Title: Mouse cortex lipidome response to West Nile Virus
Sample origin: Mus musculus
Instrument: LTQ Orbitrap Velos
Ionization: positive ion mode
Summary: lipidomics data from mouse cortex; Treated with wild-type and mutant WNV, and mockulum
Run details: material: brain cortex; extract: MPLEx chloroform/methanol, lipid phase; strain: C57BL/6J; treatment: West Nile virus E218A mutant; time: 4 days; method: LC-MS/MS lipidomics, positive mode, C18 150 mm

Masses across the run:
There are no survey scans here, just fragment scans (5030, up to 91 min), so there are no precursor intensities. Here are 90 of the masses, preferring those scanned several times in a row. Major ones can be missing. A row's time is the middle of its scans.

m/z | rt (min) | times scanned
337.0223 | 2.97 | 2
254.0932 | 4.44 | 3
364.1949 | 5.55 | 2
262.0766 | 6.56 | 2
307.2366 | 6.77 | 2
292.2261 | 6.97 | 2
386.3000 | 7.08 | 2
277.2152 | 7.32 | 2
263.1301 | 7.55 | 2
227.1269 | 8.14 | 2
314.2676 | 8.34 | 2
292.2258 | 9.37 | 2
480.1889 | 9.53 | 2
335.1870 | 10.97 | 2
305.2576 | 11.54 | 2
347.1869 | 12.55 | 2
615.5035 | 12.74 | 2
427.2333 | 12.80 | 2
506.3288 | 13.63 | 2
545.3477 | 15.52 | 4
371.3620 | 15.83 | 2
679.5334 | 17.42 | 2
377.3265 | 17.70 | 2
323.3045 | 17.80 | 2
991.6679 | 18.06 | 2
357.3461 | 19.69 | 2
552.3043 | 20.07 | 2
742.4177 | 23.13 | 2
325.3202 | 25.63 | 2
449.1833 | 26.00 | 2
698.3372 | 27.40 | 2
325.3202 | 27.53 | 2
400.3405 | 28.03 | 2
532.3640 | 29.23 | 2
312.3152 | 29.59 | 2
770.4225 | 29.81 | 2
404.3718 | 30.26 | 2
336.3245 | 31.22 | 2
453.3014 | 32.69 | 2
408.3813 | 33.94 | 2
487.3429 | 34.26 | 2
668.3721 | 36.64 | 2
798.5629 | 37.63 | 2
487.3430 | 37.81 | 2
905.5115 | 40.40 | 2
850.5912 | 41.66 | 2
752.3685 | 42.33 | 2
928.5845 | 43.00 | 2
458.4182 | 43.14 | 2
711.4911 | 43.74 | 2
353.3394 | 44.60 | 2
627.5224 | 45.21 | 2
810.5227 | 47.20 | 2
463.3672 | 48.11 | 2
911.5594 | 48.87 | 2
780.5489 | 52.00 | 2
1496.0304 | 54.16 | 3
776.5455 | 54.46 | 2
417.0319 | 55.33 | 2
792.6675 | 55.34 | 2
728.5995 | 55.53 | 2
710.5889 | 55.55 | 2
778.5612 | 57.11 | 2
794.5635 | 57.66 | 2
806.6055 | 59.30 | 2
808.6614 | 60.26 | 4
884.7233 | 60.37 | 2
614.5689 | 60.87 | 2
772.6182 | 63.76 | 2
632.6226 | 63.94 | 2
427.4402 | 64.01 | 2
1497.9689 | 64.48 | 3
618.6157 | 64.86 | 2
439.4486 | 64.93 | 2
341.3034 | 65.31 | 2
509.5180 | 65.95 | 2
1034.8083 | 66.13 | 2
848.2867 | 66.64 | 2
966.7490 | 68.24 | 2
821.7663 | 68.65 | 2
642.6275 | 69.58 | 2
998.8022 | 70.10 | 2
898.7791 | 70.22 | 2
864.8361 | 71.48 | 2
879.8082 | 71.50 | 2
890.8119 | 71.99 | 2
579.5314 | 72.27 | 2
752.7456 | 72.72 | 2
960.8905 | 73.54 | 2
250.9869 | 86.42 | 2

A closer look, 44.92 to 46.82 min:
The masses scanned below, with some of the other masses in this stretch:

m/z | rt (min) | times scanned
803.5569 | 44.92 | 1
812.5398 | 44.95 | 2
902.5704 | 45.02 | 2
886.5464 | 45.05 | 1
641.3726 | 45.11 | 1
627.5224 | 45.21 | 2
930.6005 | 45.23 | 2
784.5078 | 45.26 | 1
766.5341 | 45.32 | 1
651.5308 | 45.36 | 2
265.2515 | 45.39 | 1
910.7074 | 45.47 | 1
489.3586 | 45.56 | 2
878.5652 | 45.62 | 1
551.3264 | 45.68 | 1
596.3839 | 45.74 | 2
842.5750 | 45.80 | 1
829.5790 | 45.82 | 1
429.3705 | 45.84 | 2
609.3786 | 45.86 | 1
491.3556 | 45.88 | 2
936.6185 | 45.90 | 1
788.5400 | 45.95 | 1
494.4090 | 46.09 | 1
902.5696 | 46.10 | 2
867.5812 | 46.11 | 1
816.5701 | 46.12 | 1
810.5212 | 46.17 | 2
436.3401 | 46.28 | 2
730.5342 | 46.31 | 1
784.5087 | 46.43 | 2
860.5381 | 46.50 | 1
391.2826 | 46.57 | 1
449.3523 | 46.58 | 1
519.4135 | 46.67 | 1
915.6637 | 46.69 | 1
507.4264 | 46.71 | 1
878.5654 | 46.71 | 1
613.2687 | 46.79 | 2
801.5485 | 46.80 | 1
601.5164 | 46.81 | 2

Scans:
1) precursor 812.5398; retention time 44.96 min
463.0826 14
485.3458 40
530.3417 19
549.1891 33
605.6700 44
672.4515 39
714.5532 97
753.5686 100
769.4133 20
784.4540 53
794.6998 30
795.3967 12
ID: Tentative composition C44H79NO10P+. This scan alone may not settle the call.

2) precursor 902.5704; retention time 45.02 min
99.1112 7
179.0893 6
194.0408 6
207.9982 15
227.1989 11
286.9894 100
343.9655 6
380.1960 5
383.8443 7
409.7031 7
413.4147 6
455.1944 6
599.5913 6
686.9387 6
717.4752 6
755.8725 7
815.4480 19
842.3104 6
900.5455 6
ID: Likely the lipid PI 38:5 (C47H81O13P, [M+NH4]+). Another ion of the same compound would help confirm this. Confidence 0.89.
Assigned peaks:
- 343.9655 C7H7NO13P+
- 413.4147 C30H53+

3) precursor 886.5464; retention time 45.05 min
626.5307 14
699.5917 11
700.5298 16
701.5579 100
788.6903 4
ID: Tentatively the lipid PI 38:5 (C47H81O13P, [M+H]+). The selected precursor is its M+1 isotope peak. Confidence 0.60.

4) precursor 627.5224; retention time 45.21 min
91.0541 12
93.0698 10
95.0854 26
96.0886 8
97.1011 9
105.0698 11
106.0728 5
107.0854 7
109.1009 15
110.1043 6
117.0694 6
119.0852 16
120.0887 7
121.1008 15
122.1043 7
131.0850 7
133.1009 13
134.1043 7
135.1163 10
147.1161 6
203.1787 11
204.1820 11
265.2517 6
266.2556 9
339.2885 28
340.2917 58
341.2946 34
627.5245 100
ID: Low-mass fragments fit 147.1161 C11H15+, 135.1163 C10H15+, 133.1009 C10H13+, 131.0850 C10H11+, 121.1008 C9H13+, 119.0852 C9H11+, 117.0694 C9H9+, 109.1009 C8H13+, 107.0854 C8H11+, 105.0698 C8H9+, 97.1011 C7H13+, 95.0854 C7H11+, 93.0698 C7H9+, 91.0541 C7H7+.

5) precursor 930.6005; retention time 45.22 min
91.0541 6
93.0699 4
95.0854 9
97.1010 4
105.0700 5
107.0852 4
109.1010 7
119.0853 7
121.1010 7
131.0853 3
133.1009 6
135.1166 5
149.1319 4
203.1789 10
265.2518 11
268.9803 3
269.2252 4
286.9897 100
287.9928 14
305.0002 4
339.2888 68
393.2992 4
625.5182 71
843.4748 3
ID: Tentatively the lipid PI 40:5 (C49H85O13P, [M+NH4]+). Confidence 0.53.
Assigned peaks:
- 91.0541 C7H7+
- 93.0699 C7H9+
- 95.0854 C7H11+
- 105.0700 C8H9+
- 109.1010 C8H13+
- 119.0853 C9H11+
- 121.1010 C9H13+
- 133.1009 C10H13+
- 135.1166 C10H15+
- 203.1789 C15H23+
- 265.2518 C18H33O+
- 339.2888 C21H39O3+

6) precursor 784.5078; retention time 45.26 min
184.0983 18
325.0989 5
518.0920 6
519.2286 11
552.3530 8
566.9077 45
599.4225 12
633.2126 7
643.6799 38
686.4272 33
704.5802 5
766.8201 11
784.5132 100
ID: Ion formula C42H75NO10P+; adduct and structure open. This scan alone may not settle the call.

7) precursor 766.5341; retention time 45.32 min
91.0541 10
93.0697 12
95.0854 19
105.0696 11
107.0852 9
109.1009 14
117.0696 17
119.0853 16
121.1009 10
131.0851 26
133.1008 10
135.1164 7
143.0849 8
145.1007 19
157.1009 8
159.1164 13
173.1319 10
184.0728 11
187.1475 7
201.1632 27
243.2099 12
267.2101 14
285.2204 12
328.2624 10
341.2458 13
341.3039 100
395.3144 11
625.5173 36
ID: Ion formula C43H77NO8P+; adduct and structure open. Confidence 1.00. Class: Glycerophospholipids.
Assigned peaks:
- 91.0541 C7H7+
- 93.0697 C7H9+
- 95.0854 C7H11+
- 105.0696 C8H9+
- 107.0852 C8H11+
- 109.1009 C8H13+
- 117.0696 C9H9+
- 119.0853 C9H11+
- 121.1009 C9H13+
- 131.0851 C10H11+
- 133.1008 C10H13+
- 135.1164 C10H15+
- 143.0849 C11H11+
- 145.1007 C11H13+
- 157.1009 C12H13+
- 159.1164 C12H15+
- 173.1319 C13H17+
- 184.0728 C5H15NO4P+
- 187.1475 C14H19+
- 201.1632 C15H21+
- 243.2099 C18H27+
- 267.2101 C20H27+
- 285.2204 C20H29O+
- 328.2624 C22H34NO+
- 341.3039 C21H41O3+
- 395.3144 C24H43O4+
- 625.5173 C41H69O4+ (loss of C2H8NO4P)

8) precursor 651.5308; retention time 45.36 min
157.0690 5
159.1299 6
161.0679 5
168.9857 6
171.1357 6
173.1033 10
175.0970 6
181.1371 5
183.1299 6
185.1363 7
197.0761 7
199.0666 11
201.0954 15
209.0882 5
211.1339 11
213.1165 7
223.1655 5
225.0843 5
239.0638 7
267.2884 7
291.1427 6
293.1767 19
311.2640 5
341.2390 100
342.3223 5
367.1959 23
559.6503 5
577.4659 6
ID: Ion formula C43H71O4+; adduct and structure open. This scan alone may not settle the call. Some main peaks are unassigned, so the spectrum may be mixed.

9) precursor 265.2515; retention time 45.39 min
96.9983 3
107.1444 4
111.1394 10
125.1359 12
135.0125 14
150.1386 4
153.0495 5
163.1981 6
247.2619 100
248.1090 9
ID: Tentative composition C18H33O+. Another ion of the same compound would help confirm this. Some main peaks are unassigned, so the spectrum may be mixed.

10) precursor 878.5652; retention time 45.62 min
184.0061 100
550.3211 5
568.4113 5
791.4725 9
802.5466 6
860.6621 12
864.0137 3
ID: Tentative composition C52H81NO8P+. Confidence 0.55.

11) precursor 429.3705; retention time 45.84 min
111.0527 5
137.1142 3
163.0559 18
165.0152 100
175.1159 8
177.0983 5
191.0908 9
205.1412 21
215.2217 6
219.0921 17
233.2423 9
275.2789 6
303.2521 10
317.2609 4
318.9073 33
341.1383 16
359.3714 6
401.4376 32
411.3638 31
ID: Ion formula C29H49O2+; adduct and structure open. This scan alone may not settle the call. Some main peaks are unassigned, so the spectrum may be mixed.

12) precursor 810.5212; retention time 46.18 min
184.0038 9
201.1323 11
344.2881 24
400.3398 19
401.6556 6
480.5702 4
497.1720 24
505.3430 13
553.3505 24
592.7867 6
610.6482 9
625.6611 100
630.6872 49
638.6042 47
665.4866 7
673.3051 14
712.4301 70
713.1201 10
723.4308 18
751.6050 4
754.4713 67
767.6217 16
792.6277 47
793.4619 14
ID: Ion formula C44H77NO10P+; adduct and structure open. This scan alone may not settle the call.

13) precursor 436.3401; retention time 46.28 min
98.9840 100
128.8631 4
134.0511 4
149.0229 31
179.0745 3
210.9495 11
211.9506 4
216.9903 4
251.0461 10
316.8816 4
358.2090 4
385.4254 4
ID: Tentative composition C26H46NO4+. Some main peaks are unassigned, so the spectrum may be mixed.

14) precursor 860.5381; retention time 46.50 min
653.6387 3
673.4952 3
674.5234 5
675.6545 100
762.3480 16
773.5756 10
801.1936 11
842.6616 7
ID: Tentative composition C48H79NO10P+. This scan alone may not settle the call. Some main peaks are unassigned, so the spectrum may be mixed.

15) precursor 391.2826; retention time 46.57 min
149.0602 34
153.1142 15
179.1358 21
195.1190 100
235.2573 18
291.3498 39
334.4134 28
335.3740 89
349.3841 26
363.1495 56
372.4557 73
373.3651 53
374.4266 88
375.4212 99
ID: Tentative composition C24H39O4+. This scan alone may not settle the call. Some main peaks are unassigned, so the spectrum may be mixed.

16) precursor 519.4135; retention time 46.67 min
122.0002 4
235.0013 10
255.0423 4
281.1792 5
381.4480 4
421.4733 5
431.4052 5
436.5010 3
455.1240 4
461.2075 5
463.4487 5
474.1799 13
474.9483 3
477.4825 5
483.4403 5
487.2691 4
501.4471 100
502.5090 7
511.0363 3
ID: Tentative composition C31H55N2O4+. This scan alone may not settle the call.

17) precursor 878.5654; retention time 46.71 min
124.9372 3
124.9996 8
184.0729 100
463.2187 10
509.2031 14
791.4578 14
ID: Fragments are those of a phosphatidylcholine. Mass fits PC 44:12, C52H80NO8P, as [M+H]+.
Assigned peaks:
- 124.9996 C2H6O4P+
- 184.0729 C5H15NO4P+

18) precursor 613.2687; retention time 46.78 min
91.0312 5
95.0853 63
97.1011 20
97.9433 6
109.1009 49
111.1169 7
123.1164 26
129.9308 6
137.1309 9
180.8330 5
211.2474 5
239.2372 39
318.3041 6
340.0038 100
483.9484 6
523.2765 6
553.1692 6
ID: Formula candidates: C27H41N4O12+ 0.09. Low-mass fragments fit 123.1164 C9H15+, 111.1169 C8H15+, 109.1009 C8H13+, 97.1011 C7H13+, 95.0853 C7H11+.

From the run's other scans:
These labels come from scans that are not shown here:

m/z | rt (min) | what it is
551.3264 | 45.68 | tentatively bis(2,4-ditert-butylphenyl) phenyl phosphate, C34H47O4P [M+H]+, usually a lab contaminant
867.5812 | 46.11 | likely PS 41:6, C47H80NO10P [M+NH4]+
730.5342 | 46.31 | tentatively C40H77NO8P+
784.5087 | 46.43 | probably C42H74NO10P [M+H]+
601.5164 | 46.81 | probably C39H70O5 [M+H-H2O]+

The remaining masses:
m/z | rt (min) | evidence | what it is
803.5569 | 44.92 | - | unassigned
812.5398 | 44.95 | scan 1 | tentatively C44H79NO10P+
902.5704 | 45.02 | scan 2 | likely PI 38:5, C47H81O13P [M+NH4]+
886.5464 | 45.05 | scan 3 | perhaps an isotope peak of C47H82O13P+
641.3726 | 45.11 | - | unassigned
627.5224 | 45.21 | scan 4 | unassigned
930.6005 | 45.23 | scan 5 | tentatively PI 40:5, C49H85O13P [M+NH4]+
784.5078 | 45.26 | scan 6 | probably C42H75NO10P+
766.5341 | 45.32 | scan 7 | C43H77NO8P+
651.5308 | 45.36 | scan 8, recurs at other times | probably C43H71O4+ (the spectrum may be mixed) (perhaps background, or a peak's tail)
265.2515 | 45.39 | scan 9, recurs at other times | tentatively C18H33O+ (the spectrum may be mixed) (perhaps background, or a peak's tail)
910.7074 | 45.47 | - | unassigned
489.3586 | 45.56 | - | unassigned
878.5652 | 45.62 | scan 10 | tentatively C52H81NO8P+
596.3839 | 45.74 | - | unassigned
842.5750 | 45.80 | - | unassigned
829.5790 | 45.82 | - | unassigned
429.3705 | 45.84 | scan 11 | probably C29H49O2+ (the spectrum may be mixed)
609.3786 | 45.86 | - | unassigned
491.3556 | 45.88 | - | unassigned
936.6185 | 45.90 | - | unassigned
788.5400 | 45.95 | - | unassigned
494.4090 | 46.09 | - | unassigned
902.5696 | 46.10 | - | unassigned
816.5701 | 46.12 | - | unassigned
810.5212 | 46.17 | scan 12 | probably C44H77NO10P+
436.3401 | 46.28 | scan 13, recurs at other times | tentatively C26H46NO4+ (the spectrum may be mixed) (perhaps background, or a peak's tail)
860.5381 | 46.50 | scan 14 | tentatively C48H79NO10P+ (the spectrum may be mixed)
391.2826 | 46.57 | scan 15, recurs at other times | tentatively C24H39O4+ (the spectrum may be mixed) (perhaps background, or a peak's tail)
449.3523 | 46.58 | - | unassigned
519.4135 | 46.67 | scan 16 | tentatively C31H55N2O4+
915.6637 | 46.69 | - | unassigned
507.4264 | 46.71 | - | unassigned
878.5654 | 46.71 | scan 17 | PC 44:12, C52H80NO8P [M+H]+
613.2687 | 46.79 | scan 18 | unassigned
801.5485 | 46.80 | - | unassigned